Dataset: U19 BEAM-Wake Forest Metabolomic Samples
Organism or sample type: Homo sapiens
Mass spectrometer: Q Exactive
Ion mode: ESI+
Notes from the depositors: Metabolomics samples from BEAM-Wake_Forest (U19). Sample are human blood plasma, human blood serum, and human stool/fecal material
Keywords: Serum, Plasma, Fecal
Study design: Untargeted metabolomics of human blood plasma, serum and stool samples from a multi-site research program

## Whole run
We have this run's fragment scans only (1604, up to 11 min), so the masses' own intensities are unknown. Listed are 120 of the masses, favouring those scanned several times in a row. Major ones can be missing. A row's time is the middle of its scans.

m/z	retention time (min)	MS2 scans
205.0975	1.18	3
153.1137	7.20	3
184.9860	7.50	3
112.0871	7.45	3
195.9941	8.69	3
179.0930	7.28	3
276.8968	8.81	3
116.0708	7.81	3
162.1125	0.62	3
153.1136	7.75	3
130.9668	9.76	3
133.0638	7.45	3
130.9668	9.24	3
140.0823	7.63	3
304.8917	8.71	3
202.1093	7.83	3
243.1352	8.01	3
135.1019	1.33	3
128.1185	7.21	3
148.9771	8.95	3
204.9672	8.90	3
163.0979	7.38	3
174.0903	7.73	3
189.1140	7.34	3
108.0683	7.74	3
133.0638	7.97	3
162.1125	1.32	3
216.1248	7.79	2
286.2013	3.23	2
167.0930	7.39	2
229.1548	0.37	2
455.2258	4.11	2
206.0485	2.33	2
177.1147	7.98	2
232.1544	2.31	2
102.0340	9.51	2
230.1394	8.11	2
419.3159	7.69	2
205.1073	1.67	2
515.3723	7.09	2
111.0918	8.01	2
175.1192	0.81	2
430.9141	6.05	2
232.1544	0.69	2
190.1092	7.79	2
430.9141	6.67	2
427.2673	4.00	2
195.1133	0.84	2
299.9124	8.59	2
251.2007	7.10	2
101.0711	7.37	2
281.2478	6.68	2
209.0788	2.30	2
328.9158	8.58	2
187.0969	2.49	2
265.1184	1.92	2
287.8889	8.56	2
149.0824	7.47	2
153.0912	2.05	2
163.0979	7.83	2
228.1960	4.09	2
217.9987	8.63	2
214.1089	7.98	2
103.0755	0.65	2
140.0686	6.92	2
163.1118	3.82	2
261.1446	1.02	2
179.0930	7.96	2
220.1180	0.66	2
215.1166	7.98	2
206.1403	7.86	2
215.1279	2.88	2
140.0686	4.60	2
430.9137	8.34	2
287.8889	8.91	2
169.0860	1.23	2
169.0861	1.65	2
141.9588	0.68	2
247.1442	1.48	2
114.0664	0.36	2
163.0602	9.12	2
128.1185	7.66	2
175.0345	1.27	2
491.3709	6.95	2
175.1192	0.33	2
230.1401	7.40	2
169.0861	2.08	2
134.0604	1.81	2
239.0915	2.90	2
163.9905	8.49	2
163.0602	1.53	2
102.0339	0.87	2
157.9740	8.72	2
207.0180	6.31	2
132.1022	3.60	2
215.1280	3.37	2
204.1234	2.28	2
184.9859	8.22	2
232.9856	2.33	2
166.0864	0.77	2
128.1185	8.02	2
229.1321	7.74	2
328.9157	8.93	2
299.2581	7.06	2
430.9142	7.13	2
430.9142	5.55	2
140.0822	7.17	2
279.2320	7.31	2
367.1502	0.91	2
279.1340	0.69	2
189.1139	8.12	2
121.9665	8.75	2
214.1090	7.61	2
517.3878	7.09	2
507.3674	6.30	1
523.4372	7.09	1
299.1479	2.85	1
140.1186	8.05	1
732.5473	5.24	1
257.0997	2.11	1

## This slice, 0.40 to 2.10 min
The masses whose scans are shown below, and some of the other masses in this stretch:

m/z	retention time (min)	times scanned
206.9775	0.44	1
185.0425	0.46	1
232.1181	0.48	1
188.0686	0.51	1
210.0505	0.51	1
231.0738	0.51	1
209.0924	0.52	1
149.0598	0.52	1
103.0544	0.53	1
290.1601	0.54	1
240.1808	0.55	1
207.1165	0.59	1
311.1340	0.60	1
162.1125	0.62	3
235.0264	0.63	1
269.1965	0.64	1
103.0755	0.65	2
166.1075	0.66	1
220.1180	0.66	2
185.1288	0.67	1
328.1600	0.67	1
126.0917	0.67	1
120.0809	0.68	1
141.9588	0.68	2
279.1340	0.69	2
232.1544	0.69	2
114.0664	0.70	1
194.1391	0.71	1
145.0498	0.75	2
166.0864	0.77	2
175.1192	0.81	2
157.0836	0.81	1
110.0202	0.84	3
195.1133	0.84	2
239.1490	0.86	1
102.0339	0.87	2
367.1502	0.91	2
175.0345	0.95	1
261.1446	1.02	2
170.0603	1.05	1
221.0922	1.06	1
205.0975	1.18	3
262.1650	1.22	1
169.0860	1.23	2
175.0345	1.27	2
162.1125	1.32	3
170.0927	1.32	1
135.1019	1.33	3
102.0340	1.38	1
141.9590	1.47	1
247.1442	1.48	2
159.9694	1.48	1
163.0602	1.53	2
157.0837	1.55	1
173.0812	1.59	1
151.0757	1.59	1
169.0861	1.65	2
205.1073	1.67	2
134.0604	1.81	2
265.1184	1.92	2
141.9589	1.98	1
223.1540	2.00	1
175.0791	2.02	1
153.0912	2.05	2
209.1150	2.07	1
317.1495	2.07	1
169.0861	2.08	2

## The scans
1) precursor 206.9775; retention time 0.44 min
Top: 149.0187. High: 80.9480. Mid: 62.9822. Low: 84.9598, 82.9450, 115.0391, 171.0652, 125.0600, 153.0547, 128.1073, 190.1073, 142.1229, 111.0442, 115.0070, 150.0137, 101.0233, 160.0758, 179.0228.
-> Unknown.

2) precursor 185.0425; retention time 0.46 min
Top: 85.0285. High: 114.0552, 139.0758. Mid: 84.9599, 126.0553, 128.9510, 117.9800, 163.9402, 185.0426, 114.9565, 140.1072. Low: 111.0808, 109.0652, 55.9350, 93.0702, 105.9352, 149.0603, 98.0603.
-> Best ion formula, uncertain: C6H10NaO5+. The call may need more than this one scan. Much of the strong signal is not assigned to this ion.

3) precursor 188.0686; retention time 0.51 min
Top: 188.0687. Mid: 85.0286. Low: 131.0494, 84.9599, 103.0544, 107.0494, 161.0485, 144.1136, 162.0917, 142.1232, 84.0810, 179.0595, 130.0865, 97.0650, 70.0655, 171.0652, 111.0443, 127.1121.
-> Likely Phenylalanine, NC(Cc1ccccc1)C(=O)O (C9H11NO2, [M+Na]+). This ion alone may not settle the call. Confidence 0.78.
Peak assignments: 70.0655 C4H8N+; 84.0810 C5H10N+; 85.0286 C4H5O2+; 97.0650 C6H9O+ loss of C3H2NNaO; 103.0544 C8H7+ loss of CH4NNaO2; 107.0494 C7H7O+ loss of C2H4NNaO; 111.0443 C6H7O2+ loss of C3H4NNa; 131.0494 C9H7O+; 171.0652 C9H10NNaO+•; 188.0687 precursor

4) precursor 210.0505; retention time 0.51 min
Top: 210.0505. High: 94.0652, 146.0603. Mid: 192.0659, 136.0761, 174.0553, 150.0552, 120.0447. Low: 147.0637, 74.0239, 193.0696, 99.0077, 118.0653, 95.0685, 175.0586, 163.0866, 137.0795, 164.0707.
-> Elutes with scan 3, and the two masses fit one molecule, C9H11NO2, as [M+Na]+ there and [M+2Na-H]+ here. Without that clue: Fragments with one fitting formula: 99.0077 C4H3O3+, 74.0239 C2H4NO2+.

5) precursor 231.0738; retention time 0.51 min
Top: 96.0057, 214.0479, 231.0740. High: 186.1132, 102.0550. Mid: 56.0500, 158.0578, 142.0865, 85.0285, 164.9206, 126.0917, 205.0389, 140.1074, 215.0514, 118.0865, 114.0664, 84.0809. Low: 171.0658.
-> Likely Kynurenine, Nc1ccccc1C(=O)CC(N)C(=O)O (C10H12N2O3, [M+Na]+). Confidence 0.81. Likely class: Organooxygen compounds.
Peak assignments: 56.0500 C3H6N+; 84.0809 C5H10N+; 85.0285 C4H5O2+; 96.0057 C2H3NNaO2+; 102.0550 C4H8NO2+; 126.0917 C7H12NO+; 158.0578 C8H9NNaO+ loss of C2H3NO2; 214.0479 C10H9NNaO3+ loss of NH3; 231.0740 precursor
Possible structures for C10H12N2O3 [M+Na]+ (probability): Kynurenine, Nc1ccccc1C(=O)CC(N)C(=O)O 0.81; something else 0.19

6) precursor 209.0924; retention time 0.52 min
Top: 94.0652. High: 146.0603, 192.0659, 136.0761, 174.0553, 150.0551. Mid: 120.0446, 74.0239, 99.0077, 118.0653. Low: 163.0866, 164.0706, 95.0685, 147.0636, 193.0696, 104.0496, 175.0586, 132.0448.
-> Appears at about the same time as scan 5, and the two masses fit one molecule, C10H12N2O3, as [M+Na]+ there and [M+H]+ here. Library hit: Kynurenine; C10H12N2O3; [M+H]+; O=C(CC(N)C(=O)O)c1ccccc1N. (Organooxygen compounds).
Peak assignments: 74.0239 C2H4NO2+; 94.0652 C6H8N+; 99.0077 C4H3O3+; 104.0496 C7H6N+; 118.0653 C8H8N+ loss of C2H5NO3; 120.0446 C7H6NO+ loss of C3H7NO2; 132.0448 C8H6NO+ loss of C2H7NO2; 136.0761 C8H10NO+ loss of C2H3NO2; 146.0603 C9H8NO+ loss of CH5NO2; 150.0551 C8H8NO2+ loss of C2H5NO; 163.0866 C9H11N2O+ loss of CH2O2; 164.0706 C9H10NO2+ loss of CH3NO; 174.0553 C10H8NO2+ loss of H2O + NH3; 192.0659 C10H10NO3+ loss of NH3

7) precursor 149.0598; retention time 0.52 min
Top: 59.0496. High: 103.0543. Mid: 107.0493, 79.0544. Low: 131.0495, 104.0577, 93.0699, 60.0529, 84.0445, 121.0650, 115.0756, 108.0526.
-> The ion is C9H9O2+. Confidence 1.00.
Peak assignments: 79.0544 C6H7+ loss of C3H2O2; 93.0699 C7H9+ loss of C2O2; 103.0543 C8H7+ loss of CH2O2; 107.0493 C7H7O+ loss of C2H2O; 131.0495 C9H7O+ loss of H2O

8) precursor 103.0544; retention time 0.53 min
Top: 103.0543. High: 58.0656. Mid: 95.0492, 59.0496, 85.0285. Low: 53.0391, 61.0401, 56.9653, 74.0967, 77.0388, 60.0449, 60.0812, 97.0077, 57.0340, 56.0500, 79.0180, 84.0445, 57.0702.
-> The ion is C8H7+. May be an in-source fragment.

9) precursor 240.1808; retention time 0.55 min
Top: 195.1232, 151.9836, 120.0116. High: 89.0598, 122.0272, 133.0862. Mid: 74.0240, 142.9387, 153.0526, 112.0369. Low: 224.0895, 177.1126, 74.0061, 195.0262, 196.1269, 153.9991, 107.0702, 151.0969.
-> Best ion formula, uncertain: C10H26NO5+.

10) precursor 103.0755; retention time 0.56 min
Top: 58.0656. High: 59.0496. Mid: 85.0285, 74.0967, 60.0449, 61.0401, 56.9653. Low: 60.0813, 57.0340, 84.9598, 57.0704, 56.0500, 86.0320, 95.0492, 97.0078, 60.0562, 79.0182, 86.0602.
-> The ion is C5H11O2+. A better scan would help confirm this.

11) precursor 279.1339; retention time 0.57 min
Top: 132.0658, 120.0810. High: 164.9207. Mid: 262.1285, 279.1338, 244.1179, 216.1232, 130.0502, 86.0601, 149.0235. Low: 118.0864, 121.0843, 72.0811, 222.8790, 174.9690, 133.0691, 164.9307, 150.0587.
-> [M+H]+ of C14H18N2O4; probably NC(Cc1ccccc1)C(=O)N1CC(O)CC1C(=O)O or a near isomer. Confidence 0.71.
Peak assignments: 72.0811 C4H10N+; 86.0601 C4H8NO+; 118.0864 C5H12NO2+; 120.0810 C8H10N+; 130.0502 C5H8NO3+; 132.0658 C5H10NO3+; 149.0235 C8H5O3+; 279.1338 precursor

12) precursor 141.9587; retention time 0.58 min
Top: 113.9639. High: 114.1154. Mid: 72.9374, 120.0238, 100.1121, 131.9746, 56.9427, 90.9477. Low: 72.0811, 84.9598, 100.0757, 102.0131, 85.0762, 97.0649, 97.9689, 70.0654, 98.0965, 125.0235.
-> Likely inorganic or metal-containing ion. Confidence 0.80.

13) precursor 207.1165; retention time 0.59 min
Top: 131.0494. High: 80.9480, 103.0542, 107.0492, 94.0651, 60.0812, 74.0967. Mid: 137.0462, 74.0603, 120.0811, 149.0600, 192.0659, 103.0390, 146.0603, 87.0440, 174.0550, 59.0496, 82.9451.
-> Fragments with one fitting formula: 103.0542 C8H7+, 87.0440 C4H7O2+, 74.0967 C4H12N+, 74.0603 C3H8NO+, 60.0812 C3H10N+, 59.0496 C3H7O+.

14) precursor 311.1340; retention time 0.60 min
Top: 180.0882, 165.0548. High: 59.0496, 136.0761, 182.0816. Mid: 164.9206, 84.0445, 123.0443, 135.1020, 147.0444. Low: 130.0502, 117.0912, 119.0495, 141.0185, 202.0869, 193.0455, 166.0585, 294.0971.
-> Neutral losses: C6H8O6 to 135.1020. Fragments with one fitting formula: 136.0761 C8H10NO+, 135.1020 C6H15O3+, 130.0502 C5H8NO3+, 117.0912 C6H13O2+, 84.0445 C4H6NO+, 59.0496 C3H7O+.

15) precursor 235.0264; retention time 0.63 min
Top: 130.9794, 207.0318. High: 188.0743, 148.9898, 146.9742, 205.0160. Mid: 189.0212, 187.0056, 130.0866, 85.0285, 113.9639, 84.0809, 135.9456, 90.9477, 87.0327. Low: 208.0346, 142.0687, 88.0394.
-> Probably not a sample metabolite as such: iron adduct ion, FeC7H15O5+. Confidence 0.92.

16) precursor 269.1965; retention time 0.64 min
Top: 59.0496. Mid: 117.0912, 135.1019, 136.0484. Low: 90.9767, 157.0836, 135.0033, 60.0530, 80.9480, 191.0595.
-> Ion C12H29O6+, likely [2M+H]+ of C6H14O3; structure open. This ion alone may not settle the call. Confidence 0.78.
Peak assignments: 59.0496 C3H7O+; 117.0912 C6H13O2+; 135.1019 C6H15O3+

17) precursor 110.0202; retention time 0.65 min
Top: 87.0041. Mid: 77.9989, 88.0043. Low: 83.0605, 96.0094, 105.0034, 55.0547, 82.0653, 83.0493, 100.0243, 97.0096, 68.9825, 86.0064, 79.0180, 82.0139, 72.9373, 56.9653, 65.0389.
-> Likely inorganic or metal-containing ion. Confidence 0.91.

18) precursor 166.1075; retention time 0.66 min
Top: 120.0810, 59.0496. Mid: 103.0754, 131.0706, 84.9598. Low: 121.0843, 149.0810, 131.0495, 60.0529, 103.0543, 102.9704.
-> Ion C6H16NO4+, likely [M+NH4]+ of C6H12O4; structure open. Confidence 0.99.
Peak assignments: 59.0496 C3H7O+; 103.0754 C5H11O2+ loss of CH5NO2; 131.0706 C6H11O3+ loss of H2O + NH3; 149.0810 C6H13O4+ loss of NH3

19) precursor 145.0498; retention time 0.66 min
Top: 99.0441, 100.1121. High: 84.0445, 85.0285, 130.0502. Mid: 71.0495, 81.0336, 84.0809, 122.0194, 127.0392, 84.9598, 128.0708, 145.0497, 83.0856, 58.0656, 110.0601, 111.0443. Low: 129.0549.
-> Neutral losses: CH2O2 to 99.0441, C2H4O2 to 85.0285, CH2O2 + H2O to 81.0336, C2H2O3 to 71.0495. Fragments with one fitting formula: 129.0549 C6H9O3+, 127.0392 C6H7O3+, 111.0443 C6H7O2+, 110.0601 C6H8NO+, 99.0441 C5H7O2+, 85.0285 C4H5O2+, 84.0445 C4H6NO+, 81.0336 C5H5O+, 71.0495 C4H7O+.

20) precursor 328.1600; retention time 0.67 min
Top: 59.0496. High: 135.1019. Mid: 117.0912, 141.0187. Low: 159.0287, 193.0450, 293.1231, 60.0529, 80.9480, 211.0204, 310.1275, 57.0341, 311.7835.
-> Tentative formulas, best first: C12H26NO9+ 0.73. If C12H26NO9+: assigned product ions: 159.0287 C6H7O5+, 141.0187 C6H5O4+, 135.1019 C6H15O3+, 117.0912 C6H13O2+, 59.0496 C3H7O+.

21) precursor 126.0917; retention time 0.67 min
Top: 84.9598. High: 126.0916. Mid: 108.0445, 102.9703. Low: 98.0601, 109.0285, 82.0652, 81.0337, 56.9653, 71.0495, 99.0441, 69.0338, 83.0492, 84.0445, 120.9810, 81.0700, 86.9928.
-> The ion is C7H12NO+. A better scan would help confirm this. Much of the strong signal is not assigned to this ion.

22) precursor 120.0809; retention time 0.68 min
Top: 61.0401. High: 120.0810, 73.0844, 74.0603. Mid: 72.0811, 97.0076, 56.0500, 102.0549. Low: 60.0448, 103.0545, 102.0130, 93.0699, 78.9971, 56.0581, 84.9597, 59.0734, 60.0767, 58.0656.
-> The ion is C8H10N+. A better scan would help confirm this.

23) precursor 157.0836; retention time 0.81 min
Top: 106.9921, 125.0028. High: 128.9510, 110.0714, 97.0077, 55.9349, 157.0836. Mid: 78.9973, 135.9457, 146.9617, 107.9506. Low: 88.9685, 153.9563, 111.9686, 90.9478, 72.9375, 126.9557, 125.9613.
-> Best ion formula, uncertain: C6H14NaO3+. A better scan would help confirm this. Much of the strong signal is not assigned to this ion.

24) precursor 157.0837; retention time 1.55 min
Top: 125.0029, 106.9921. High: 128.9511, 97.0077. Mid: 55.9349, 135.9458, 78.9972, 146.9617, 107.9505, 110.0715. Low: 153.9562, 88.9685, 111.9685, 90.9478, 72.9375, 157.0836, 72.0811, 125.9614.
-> Best ion formula, uncertain: C6H14NaO3+. This ion alone may not settle the call. Much of the strong signal is not assigned to this ion.

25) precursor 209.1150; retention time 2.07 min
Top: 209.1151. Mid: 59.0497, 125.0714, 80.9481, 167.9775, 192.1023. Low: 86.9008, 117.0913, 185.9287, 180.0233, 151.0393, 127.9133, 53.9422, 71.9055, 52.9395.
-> Fragments with one fitting formula: 117.0913 C6H13O2+, 59.0497 C3H7O+.

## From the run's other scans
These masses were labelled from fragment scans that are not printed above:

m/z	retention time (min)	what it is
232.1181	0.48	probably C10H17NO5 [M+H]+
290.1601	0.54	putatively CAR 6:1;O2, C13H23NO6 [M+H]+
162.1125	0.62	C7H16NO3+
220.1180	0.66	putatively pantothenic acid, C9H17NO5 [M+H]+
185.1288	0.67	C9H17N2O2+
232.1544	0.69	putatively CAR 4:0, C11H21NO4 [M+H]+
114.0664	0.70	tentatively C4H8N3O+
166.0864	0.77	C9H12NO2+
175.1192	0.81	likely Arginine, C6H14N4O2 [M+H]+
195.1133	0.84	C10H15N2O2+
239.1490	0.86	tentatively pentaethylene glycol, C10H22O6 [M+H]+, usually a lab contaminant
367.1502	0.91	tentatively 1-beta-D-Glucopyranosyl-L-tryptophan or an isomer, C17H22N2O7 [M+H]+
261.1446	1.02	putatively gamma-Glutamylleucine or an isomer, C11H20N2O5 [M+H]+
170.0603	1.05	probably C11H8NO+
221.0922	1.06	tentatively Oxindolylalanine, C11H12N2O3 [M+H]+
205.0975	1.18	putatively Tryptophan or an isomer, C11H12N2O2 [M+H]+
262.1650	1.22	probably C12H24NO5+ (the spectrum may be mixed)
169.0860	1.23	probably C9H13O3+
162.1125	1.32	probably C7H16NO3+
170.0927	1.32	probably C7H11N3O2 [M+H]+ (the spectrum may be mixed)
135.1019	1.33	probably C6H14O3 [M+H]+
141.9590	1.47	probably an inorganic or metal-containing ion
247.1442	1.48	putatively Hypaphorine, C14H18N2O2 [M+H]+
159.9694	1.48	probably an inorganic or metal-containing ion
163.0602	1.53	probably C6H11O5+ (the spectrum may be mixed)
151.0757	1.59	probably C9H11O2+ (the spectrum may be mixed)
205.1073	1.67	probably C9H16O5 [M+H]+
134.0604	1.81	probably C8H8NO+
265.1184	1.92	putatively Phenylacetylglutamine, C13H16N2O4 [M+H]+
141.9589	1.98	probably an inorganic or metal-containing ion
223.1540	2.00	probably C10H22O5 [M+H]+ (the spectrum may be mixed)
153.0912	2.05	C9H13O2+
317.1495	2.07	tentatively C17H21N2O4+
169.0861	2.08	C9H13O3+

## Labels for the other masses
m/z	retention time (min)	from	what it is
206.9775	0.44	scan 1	unlabelled
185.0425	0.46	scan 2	tentatively C6H10NaO5+ (the spectrum may be mixed)
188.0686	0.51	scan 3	likely Phenylalanine, C9H11NO2 [M+Na]+
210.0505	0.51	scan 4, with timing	probably [M+2Na-H]+ of the molecule that gives 188.0686 (likely Phenylalanine)
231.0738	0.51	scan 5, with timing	probably [M+Na]+ of the molecule that gives 209.0924 (putatively Kynurenine)
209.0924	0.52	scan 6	putatively Kynurenine, C10H12N2O3 [M+H]+
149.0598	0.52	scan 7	C9H9O2+
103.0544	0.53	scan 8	probably C8H7+
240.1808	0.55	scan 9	tentatively C10H26NO5+
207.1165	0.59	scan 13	unlabelled
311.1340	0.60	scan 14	unlabelled
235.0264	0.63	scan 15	probably an iron adduct ion
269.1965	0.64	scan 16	probably C6H14O3 [2M+H]+
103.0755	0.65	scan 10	probably C5H11O2+
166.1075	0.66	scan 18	probably C6H12O4 [M+NH4]+
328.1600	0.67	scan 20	unlabelled
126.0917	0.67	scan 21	probably C7H12NO+ (the spectrum may be mixed)
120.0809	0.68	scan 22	probably C8H10N+
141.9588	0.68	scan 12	probably an inorganic or metal-containing ion
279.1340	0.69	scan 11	likely NC(Cc1ccccc1)C(=O)N1CC(O)CC1C(=O)O or an isomer, C14H18N2O4 [M+H]+
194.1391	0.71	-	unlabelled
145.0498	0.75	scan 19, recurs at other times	unlabelled (perhaps background, or a peak's tail)
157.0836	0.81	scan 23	tentatively C6H14NaO3+ (the spectrum may be mixed)
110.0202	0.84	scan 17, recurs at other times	probably an inorganic or metal-containing ion (perhaps background, or a peak's tail)
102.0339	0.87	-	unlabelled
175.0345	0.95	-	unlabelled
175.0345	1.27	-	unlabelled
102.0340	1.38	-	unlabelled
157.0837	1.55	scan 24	tentatively C6H14NaO3+ (the spectrum may be mixed)
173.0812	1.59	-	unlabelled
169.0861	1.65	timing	probably [M+H-2H2O]+ of the molecule that gives 205.1073 (C9H16O5)
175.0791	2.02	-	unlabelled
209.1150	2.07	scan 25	unlabelled

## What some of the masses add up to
- At 0.51 min, 2 masses probably come from one molecule, likely Phenylalanine (C9H11NO2): 188.0686 [M+Na]+ and 210.0505 [M+2Na-H]+.
- At 0.52 min, 2 masses probably come from one molecule, putatively Kynurenine (C10H12N2O3): 209.0924 [M+H]+ and 231.0738 [M+Na]+.
- At 1.67 min, 2 masses probably come from one molecule, C9H16O5: 205.1073 [M+H]+ and 169.0861 [M+H-2H2O]+.